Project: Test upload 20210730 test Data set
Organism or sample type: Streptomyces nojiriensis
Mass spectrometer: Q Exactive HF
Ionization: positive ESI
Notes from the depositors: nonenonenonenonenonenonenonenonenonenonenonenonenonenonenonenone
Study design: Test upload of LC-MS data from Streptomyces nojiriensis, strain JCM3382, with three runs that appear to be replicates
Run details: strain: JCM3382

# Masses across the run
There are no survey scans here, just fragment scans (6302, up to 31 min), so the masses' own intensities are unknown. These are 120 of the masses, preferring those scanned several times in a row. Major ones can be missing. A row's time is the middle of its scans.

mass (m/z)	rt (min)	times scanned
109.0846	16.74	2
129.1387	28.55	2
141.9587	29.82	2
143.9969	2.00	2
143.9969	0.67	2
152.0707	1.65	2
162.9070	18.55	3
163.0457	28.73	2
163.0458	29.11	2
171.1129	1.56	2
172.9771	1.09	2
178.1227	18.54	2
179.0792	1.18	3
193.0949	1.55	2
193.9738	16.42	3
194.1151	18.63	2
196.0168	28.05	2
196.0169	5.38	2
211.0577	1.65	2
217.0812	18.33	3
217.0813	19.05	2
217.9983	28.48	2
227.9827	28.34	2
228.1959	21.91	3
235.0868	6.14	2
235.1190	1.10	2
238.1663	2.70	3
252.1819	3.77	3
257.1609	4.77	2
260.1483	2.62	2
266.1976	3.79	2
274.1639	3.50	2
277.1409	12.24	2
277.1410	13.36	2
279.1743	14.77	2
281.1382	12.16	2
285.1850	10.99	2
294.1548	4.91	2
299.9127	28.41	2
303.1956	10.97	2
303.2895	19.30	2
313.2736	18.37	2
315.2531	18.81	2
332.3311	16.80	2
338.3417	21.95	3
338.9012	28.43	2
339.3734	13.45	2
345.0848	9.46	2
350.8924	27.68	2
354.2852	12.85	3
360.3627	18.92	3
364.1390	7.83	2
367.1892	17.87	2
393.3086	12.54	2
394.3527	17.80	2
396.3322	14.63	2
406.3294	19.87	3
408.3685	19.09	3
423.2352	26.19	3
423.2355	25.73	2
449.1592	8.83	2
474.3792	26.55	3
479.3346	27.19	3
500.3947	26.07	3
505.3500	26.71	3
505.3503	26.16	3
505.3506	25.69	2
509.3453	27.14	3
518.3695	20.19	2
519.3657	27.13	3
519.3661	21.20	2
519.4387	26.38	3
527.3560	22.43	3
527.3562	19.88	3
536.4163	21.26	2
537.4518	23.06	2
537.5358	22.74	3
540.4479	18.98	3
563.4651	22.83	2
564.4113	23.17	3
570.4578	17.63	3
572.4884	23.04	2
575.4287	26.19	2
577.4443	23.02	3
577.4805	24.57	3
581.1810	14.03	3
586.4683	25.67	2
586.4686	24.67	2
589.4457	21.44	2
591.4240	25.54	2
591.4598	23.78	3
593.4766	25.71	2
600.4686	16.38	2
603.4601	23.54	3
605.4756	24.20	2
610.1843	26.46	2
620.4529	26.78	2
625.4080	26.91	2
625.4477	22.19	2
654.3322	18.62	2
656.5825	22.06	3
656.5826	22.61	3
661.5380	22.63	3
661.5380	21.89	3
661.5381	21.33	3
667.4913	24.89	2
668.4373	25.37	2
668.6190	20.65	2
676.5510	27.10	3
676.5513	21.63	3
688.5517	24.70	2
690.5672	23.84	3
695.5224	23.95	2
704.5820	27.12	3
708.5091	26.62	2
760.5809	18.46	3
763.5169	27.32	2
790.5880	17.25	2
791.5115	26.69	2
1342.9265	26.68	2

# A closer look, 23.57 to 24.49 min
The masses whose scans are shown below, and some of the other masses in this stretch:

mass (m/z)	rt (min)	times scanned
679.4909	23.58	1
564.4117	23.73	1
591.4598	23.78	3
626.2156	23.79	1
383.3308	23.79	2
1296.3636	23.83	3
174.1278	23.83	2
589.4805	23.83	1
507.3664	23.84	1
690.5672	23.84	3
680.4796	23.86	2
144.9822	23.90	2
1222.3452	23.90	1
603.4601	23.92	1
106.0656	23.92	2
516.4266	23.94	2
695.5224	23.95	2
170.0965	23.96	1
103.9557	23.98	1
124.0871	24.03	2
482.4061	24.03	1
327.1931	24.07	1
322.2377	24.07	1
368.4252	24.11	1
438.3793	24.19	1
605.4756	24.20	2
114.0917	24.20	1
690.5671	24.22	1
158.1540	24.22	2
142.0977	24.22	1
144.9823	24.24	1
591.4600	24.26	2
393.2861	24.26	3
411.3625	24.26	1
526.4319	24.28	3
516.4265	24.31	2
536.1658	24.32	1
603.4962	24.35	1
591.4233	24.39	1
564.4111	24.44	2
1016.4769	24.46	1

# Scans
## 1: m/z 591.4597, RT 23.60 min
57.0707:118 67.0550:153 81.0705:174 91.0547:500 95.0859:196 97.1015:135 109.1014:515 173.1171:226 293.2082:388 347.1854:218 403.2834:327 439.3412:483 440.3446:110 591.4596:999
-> Ion formula probably C34H64NaO6+.
Fragment ions:
  57.0707 C4H9+
  67.0550 C5H7+
  81.0705 C6H9+
  91.0547 C7H7+
  95.0859 C7H11+
  97.1015 C7H13+
  109.1014 C8H13+
  173.1171 C9H17O3+
  403.2834 C23H40NaO4+
  439.3412 C24H48NaO5+
  591.4596 precursor

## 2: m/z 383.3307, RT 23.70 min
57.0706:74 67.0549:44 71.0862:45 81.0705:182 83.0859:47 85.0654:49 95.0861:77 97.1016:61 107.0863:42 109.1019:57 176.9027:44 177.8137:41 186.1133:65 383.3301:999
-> Likely formula C27H42O ([M+H]+, ion C27H43O+). This scan alone may not settle the call.
Fragment ions:
  57.0706 C4H9+
  67.0549 C5H7+
  71.0862 C5H11+
  81.0705 C6H9+
  83.0859 C6H11+
  85.0654 C5H9O+
  95.0861 C7H11+
  97.1016 C7H13+
  107.0863 C8H11+
  109.1019 C8H13+
  383.3301 precursor
Structure candidates for C27H42O [M+H]+, most likely first:
  3,5-cholestadien-7-one, CC(C)CCCC(C)C1CCC2C3C(=O)C=C4C=CCCC4(C)C3CCC12C: 0.33
  CC(C)CCCC(C)C1CCC2C3CC=C4C(=O)C=CCC4(C)C3CCC12C: 0.06
  CC(C)CCCC(C)C1CCC2C3C(C=O)=C4C=CCCC4(C)C3CCC12C: 0.04
  none of these: 0.57

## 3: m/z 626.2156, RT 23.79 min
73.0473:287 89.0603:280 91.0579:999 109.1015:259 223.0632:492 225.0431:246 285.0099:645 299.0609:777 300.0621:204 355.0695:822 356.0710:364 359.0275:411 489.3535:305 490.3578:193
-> Likely siloxane background ion.

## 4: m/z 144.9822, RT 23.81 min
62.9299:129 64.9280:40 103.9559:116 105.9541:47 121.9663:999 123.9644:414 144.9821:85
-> Likely inorganic or metal-containing ion.

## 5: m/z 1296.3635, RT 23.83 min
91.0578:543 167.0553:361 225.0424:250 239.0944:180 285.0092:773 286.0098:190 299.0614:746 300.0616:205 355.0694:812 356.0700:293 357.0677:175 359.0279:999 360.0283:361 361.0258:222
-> Likely siloxane background ion.

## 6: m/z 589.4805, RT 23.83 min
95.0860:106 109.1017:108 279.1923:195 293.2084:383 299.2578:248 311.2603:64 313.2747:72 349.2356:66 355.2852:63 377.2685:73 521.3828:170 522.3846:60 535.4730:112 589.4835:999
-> Ion formula probably C35H66NaO5+. The call may need more than this one scan.
Fragment ions:
  95.0860 C7H11+
  109.1017 C8H13+
  293.2084 C16H30NaO3+
  299.2578 C18H35O3+
  313.2747 C19H37O3+
  349.2356 C19H34NaO4+
  355.2852 C21H39O4+
  535.4730 C34H63O4+ (CH3NaO lost)
  589.4835 precursor

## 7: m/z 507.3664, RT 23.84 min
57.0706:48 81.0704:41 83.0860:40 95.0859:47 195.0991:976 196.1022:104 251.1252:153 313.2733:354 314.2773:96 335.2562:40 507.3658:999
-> Ion formula probably C28H52NaO6+.
Fragment ions:
  57.0706 C4H9+
  81.0704 C6H9+
  83.0860 C6H11+
  95.0859 C7H11+
  195.0991 C9H16NaO3+
  251.1252 C12H20NaO4+
  335.2562 C19H36NaO3+
  507.3658 precursor

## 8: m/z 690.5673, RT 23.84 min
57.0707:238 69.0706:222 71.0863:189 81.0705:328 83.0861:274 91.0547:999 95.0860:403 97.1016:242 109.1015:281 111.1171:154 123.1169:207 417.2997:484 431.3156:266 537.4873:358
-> Likely formula C42H72O6 ([M+NH4]+, ion C42H76NO6+). Likely class: Glycerolipids.
Fragment ions:
  57.0707 C4H9+
  69.0706 C5H9+
  71.0863 C5H11+
  81.0705 C6H9+
  83.0861 C6H11+
  91.0547 C7H7+
  95.0860 C7H11+
  97.1016 C7H13+
  109.1015 C8H13+
  111.1171 C8H15+
  123.1169 C9H15+
  417.2997 C26H41O4+
  431.3156 C27H43O4+
  537.4873 C34H65O4+
Structure candidates for C42H72O6 [M+NH4]+, most likely first:
  CCCCCCCCCCCCCCCC(=O)OCC(COC(=O)Cc1ccccc1)OC(=O)CCCCCCCCCCCCCC (in silico): 0.10
  CCCCCCCCCCCCCCCC(=O)OC(COC(=O)CCCCCCCCCCCCCC)COC(=O)Cc1ccccc1 (in silico): 0.05
  none of these: 0.85

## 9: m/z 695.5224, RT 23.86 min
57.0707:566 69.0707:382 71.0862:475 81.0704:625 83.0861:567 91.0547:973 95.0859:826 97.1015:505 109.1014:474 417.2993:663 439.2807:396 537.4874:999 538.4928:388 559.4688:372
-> Likely formula C42H72O6 ([M+Na]+, ion C42H72NaO6+). Likely class: Glycerolipids. This ion alone may not settle the call.
Fragment ions:
  57.0707 C4H9+
  69.0707 C5H9+
  71.0862 C5H11+
  81.0704 C6H9+
  83.0861 C6H11+
  91.0547 C7H7+
  95.0859 C7H11+
  97.1015 C7H13+
  109.1014 C8H13+
  417.2993 C24H42NaO4+

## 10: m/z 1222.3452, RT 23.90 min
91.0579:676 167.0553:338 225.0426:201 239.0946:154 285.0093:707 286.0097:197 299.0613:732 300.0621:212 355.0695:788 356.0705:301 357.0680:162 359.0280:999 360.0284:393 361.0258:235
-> Likely siloxane background ion.

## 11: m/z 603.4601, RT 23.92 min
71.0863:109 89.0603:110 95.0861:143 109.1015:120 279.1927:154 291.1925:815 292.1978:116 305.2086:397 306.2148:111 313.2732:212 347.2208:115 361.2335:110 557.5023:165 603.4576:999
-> Ion formula probably C35H64NaO6+.

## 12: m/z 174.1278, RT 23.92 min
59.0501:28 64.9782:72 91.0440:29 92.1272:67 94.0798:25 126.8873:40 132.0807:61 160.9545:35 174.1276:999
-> Ion formula probably C12H16N+.

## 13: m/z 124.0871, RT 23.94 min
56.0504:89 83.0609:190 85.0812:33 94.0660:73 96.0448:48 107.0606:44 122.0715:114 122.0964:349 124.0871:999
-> The ion is C6H10N3+.

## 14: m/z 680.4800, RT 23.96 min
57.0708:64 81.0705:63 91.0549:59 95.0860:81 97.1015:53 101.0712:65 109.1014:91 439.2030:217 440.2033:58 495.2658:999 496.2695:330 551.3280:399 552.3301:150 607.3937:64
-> [M+NH4]+ of C42H63O4P; a weak lead is Tris(2,4-di-tert-butylphenyl)phosphate, CC(C)(C)c1ccc(OP(=O)(Oc2ccc(C(C)(C)C)cc2C(C)(C)C)Oc2ccc(C(C)(C)C)cc2C(C)(C)C)c(C(C)(C)C)c1 or something close to it.
Fragment ions:
  57.0708 C4H9+
  81.0705 C6H9+
  91.0549 C7H7+
  95.0860 C7H11+
  97.1015 C7H13+
  109.1014 C8H13+
  439.2030 C26H32O4P+
  495.2658 C30H40O4P+
  607.3937 C38H56O4P+ (C4H11N lost)
Structure candidates for C42H63O4P [M+NH4]+, most likely first:
  Tris(2,4-di-tert-butylphenyl)phosphate, CC(C)(C)c1ccc(OP(=O)(Oc2ccc(C(C)(C)C)cc2C(C)(C)C)Oc2ccc(C(C)(C)C)cc2C(C)(C)C)c(C(C)(C)C)c1: 0.10
  tris(3,5-ditert-butylphenyl) phosphate, CC(C)(C)c1cc(OP(=O)(Oc2cc(C(C)(C)C)cc(C(C)(C)C)c2)Oc2cc(C(C)(C)C)cc(C(C)(C)C)c2)cc(C(C)(C)C)c1: 0.03
  none of these: 0.87

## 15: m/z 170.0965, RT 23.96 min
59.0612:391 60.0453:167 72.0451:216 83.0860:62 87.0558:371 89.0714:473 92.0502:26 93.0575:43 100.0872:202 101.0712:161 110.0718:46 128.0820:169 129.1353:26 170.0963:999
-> Ion formula probably C12H12N+. The call may need more than this one scan. Some main peaks are unassigned, so the spectrum may be mixed.

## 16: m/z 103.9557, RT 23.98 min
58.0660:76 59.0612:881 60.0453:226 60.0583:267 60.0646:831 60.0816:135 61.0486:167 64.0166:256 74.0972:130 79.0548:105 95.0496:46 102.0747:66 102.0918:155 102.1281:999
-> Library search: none. No confident formula.

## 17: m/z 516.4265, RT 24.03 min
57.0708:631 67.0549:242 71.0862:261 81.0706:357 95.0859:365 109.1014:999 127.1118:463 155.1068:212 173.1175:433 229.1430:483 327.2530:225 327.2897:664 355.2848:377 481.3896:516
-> Ion formula probably C29H58NO6+.
Fragment ions:
  57.0708 C4H9+
  67.0549 C5H7+
  71.0862 C5H11+
  81.0706 C6H9+
  95.0859 C7H11+
  109.1014 C8H13+
  127.1118 C8H15O+
  155.1068 C9H15O2+
  173.1175 C9H17O3+
  229.1430 C12H21O4+
  327.2530 C19H35O4+
  327.2897 C20H39O3+
  355.2848 C21H39O4+
  481.3896 C29H53O5+ (H2O + NH3 lost)

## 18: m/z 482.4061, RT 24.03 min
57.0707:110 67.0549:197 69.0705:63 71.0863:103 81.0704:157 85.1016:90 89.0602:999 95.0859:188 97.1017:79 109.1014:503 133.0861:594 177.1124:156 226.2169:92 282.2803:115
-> Likely formula C25H52O7 ([M+NH4]+, ion C25H56NO7+). This scan alone may not settle the call.
Fragment ions:
  57.0707 C4H9+
  67.0549 C5H7+
  69.0705 C5H9+
  71.0863 C5H11+
  81.0704 C6H9+
  85.1016 C6H13+
  95.0859 C7H11+
  97.1017 C7H13+
  109.1014 C8H13+
  226.2169 C14H28NO+
Structure candidates for C25H52O7 [M+NH4]+, most likely first:
  CCCCCCCCCCCCCOCCOCCOCCOCCOCCOCCO: 0.17
  CCCCCCCCCCCC(C)OCCOCCOCCOCCOCCOCCO (in silico): 0.10
  CC(C)CCCCCCCCCCOCCOCCOCCOCCOCCOCCO: 0.03
  none of these: 0.70

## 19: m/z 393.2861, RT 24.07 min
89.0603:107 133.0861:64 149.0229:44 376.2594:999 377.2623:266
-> Ion formula probably C21H37N4O3+.
Fragment ions:
  149.0229 C8H5O3+
  376.2594 C21H34N3O3+ (NH3 lost)
Structure candidates for C21H33N3O3 [M+NH4]+, most likely first:
  CC(C)(C)C(=O)Nc1cc(NC(=O)C(C)(C)C)cc(NC(=O)C(C)(C)C)c1: 0.25
  none of these: 0.75

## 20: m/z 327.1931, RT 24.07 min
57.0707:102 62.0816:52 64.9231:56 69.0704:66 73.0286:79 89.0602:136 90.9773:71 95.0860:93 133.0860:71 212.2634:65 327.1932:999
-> Likely formula C19H28O3 ([M+Na]+, ion C19H28NaO3+). This ion alone may not settle the call.
Fragment ions:
  57.0707 C4H9+
  69.0704 C5H9+
  73.0286 C3H5O2+
  95.0860 C7H11+
  327.1932 precursor

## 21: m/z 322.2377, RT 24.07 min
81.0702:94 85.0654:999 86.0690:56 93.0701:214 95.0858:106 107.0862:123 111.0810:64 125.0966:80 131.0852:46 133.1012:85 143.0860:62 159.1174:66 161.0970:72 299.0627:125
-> Elutes with scan 20, and the two masses fit one molecule, C19H28O3, as [M+Na]+ there and [M+NH4]+ here. The ion is then C19H32NO3+.
Fragment ions:
  81.0702 C6H9+
  85.0654 C5H9O+
  93.0701 C7H9+
  95.0858 C7H11+
  107.0862 C8H11+
  111.0810 C7H11O+
  125.0966 C8H13O+
  131.0852 C10H11+
  133.1012 C10H13+
  143.0860 C11H11+
  159.1174 C12H15+
  161.0970 C11H13O+

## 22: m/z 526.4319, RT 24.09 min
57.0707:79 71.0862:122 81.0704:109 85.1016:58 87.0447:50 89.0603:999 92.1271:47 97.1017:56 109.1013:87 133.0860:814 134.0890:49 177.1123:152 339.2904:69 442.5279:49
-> [M+NH4]+ of C27H56O8; a weak lead is CCCCCCCCCCCCCOCCOCCOCCOCCOCCOCCOCCO or something close to it. Likely class: Organooxygen compounds.
Fragment ions:
  57.0707 C4H9+
  71.0862 C5H11+
  81.0704 C6H9+
  85.1016 C6H13+
  87.0447 C4H7O2+
  97.1017 C7H13+
  109.1013 C8H13+
Structure candidates for C27H56O8 [M+NH4]+, most likely first:
  CCCCCCCCCCCCCOCCOCCOCCOCCOCCOCCOCCO: 0.45
  CC(C)CCCCCCCCCCOCCOCCOCCOCCOCCOCCOCCO: 0.04
  none of these: 0.51

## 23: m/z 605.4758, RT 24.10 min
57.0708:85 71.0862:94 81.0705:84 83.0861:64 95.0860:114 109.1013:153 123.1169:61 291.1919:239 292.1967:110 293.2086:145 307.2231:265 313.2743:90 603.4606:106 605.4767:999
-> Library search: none. No confident formula. Fragments with one fitting formula: 123.1169 C9H15+, 109.1013 C8H13+, 95.0860 C7H11+, 83.0861 C6H11+.

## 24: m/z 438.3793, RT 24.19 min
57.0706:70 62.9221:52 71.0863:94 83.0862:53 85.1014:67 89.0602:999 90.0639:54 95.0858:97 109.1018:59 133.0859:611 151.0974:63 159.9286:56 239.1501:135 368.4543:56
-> Likely formula C23H48O6 ([M+NH4]+, ion C23H52NO6+). Likely class: Organooxygen compounds.
Fragment ions:
  57.0706 C4H9+
  71.0863 C5H11+
  83.0862 C6H11+
  85.1014 C6H13+
  95.0858 C7H11+
  109.1018 C8H13+
  151.0974 C6H15O4+
  239.1501 C10H23O6+
Structure candidates for C23H48O6 [M+NH4]+, most likely first:
  2-[2-[2-[2-(2-tridecoxyethoxy)ethoxy]ethoxy]ethoxy]ethanol, CCCCCCCCCCCCCOCCOCCOCCOCCOCCO: 0.13
  CCCCCCCCCCCC(C)OCCOCCOCCOCCOCCO (in silico): 0.08
  CCCCCCCC(CCCCC)OCCOCCOCCOCCOCCO: 0.03
  none of these: 0.76

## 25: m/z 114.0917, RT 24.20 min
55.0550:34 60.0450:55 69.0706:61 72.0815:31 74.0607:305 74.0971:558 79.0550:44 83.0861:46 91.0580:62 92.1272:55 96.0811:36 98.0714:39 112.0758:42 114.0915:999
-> Ion formula probably C6H12NO+.
Fragment ions:
  55.0550 C4H7+ (C2H5NO lost)
  60.0450 C2H6NO+ (C4H6 lost)
  69.0706 C5H9+ (CH3NO lost)
  72.0815 C4H10N+ (C2H2O lost)
  74.0607 C3H8NO+ (C3H4 lost)
  79.0550 C6H7+ (H2O + NH3 lost)
  96.0811 C6H10N+ (H2O lost)
  114.0915 precursor

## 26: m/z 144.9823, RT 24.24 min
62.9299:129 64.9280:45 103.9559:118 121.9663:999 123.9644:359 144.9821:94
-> Likely inorganic or metal-containing ion.

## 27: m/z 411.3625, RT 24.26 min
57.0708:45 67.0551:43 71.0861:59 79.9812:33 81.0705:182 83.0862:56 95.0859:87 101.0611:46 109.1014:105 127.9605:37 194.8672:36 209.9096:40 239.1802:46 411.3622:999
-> Ion formula probably C29H47O+.
Fragment ions:
  57.0708 C4H9+
  67.0551 C5H7+
  71.0861 C5H11+
  81.0705 C6H9+
  83.0862 C6H11+
  95.0859 C7H11+
  109.1014 C8H13+
  239.1802 C18H23+
  411.3622 precursor

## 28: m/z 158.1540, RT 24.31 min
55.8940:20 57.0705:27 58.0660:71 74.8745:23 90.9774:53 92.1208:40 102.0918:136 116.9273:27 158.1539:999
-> Ion formula probably C9H20NO+. The call may need more than this one scan.
Fragment ions:
  57.0705 C4H9+
  58.0660 C3H8N+
  102.0918 C5H12NO+ (C4H8 lost)
  158.1539 precursor

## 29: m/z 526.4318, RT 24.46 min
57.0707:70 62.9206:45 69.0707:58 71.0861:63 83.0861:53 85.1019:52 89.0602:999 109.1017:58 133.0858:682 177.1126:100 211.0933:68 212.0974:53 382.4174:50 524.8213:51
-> [M+NH4]+ of C27H56O8; a weak lead is CCCCCCCCCCCCCOCCOCCOCCOCCOCCOCCOCCO or something close to it. Likely class: Organooxygen compounds.
Fragment ions:
  57.0707 C4H9+
  69.0707 C5H9+
  71.0861 C5H11+
  83.0861 C6H11+
  85.1019 C6H13+
  109.1017 C8H13+
Structure candidates for C27H56O8 [M+NH4]+, most likely first:
  CCCCCCCCCCCCCOCCOCCOCCOCCOCCOCCOCCO: 0.44
  CC(C)CCCCCCCCCCOCCOCCOCCOCCOCCOCCOCCO: 0.04
  none of these: 0.52

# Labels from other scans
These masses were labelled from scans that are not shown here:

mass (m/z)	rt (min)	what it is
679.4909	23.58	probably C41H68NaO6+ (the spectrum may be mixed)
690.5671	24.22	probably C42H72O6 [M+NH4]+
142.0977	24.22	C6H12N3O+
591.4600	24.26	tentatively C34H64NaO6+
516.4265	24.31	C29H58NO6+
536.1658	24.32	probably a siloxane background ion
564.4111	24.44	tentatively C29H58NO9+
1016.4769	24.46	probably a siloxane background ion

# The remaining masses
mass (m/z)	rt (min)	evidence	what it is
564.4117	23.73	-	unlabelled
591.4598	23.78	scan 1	tentatively C34H64NaO6+
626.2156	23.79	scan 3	probably a siloxane background ion
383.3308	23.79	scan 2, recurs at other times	probably C27H42O [M+H]+ (perhaps background, or a peak's tail)
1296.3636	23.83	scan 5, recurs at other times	probably a siloxane background ion (perhaps background, or a peak's tail)
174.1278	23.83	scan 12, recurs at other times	tentatively C12H16N+ (perhaps background, or a peak's tail)
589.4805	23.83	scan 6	tentatively C35H66NaO5+
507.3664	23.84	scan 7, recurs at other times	tentatively C28H52NaO6+ (perhaps background, or a peak's tail)
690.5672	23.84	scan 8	probably C42H72O6 [M+NH4]+
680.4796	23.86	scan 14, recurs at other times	tentatively Tris(2,4-di-tert-butylphenyl)phosphate or an isomer, C42H63O4P [M+NH4]+, usually a lab contaminant (perhaps background, or a peak's tail)
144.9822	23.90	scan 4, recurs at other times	probably an inorganic or metal-containing ion (perhaps background, or a peak's tail)
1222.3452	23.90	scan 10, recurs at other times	probably a siloxane background ion (perhaps background, or a peak's tail)
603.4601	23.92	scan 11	tentatively C35H64NaO6+
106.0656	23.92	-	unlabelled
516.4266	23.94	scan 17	tentatively C29H58NO6+
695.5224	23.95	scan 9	probably C42H72O6 [M+Na]+
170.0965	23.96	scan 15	tentatively C12H12N+ (the spectrum may be mixed)
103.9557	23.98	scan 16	unlabelled
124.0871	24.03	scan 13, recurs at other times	probably C6H10N3+ (perhaps background, or a peak's tail)
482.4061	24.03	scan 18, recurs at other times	probably C25H52O7 [M+NH4]+ (perhaps background, or a peak's tail)
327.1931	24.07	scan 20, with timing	probably [M+Na]+ of the molecule that gives 322.2377 (C19H28O3)
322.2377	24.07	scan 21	probably C19H28O3 [M+NH4]+
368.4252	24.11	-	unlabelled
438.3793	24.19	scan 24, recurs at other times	probably C23H48O6 [M+NH4]+ (perhaps background, or a peak's tail)
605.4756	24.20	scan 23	unlabelled
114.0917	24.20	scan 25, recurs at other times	tentatively C6H12NO+ (perhaps background, or a peak's tail)
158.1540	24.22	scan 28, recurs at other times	tentatively C9H20NO+ (perhaps background, or a peak's tail)
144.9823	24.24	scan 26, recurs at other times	probably an inorganic or metal-containing ion (perhaps background, or a peak's tail)
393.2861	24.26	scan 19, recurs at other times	tentatively C21H37N4O3+ (perhaps background, or a peak's tail)
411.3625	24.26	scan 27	tentatively C29H47O+
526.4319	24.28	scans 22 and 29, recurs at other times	tentatively CCCCCCCCCCCCCOCCOCCOCCOCCOCCOCCOCCO or an isomer, C27H56O8 [M+NH4]+, usually a lab contaminant (perhaps background, or a peak's tail)
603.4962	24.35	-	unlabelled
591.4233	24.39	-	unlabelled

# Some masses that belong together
- At 24.07 min, 2 masses probably come from one molecule, C19H28O3: 322.2377 [M+NH4]+ and 327.1931 [M+Na]+.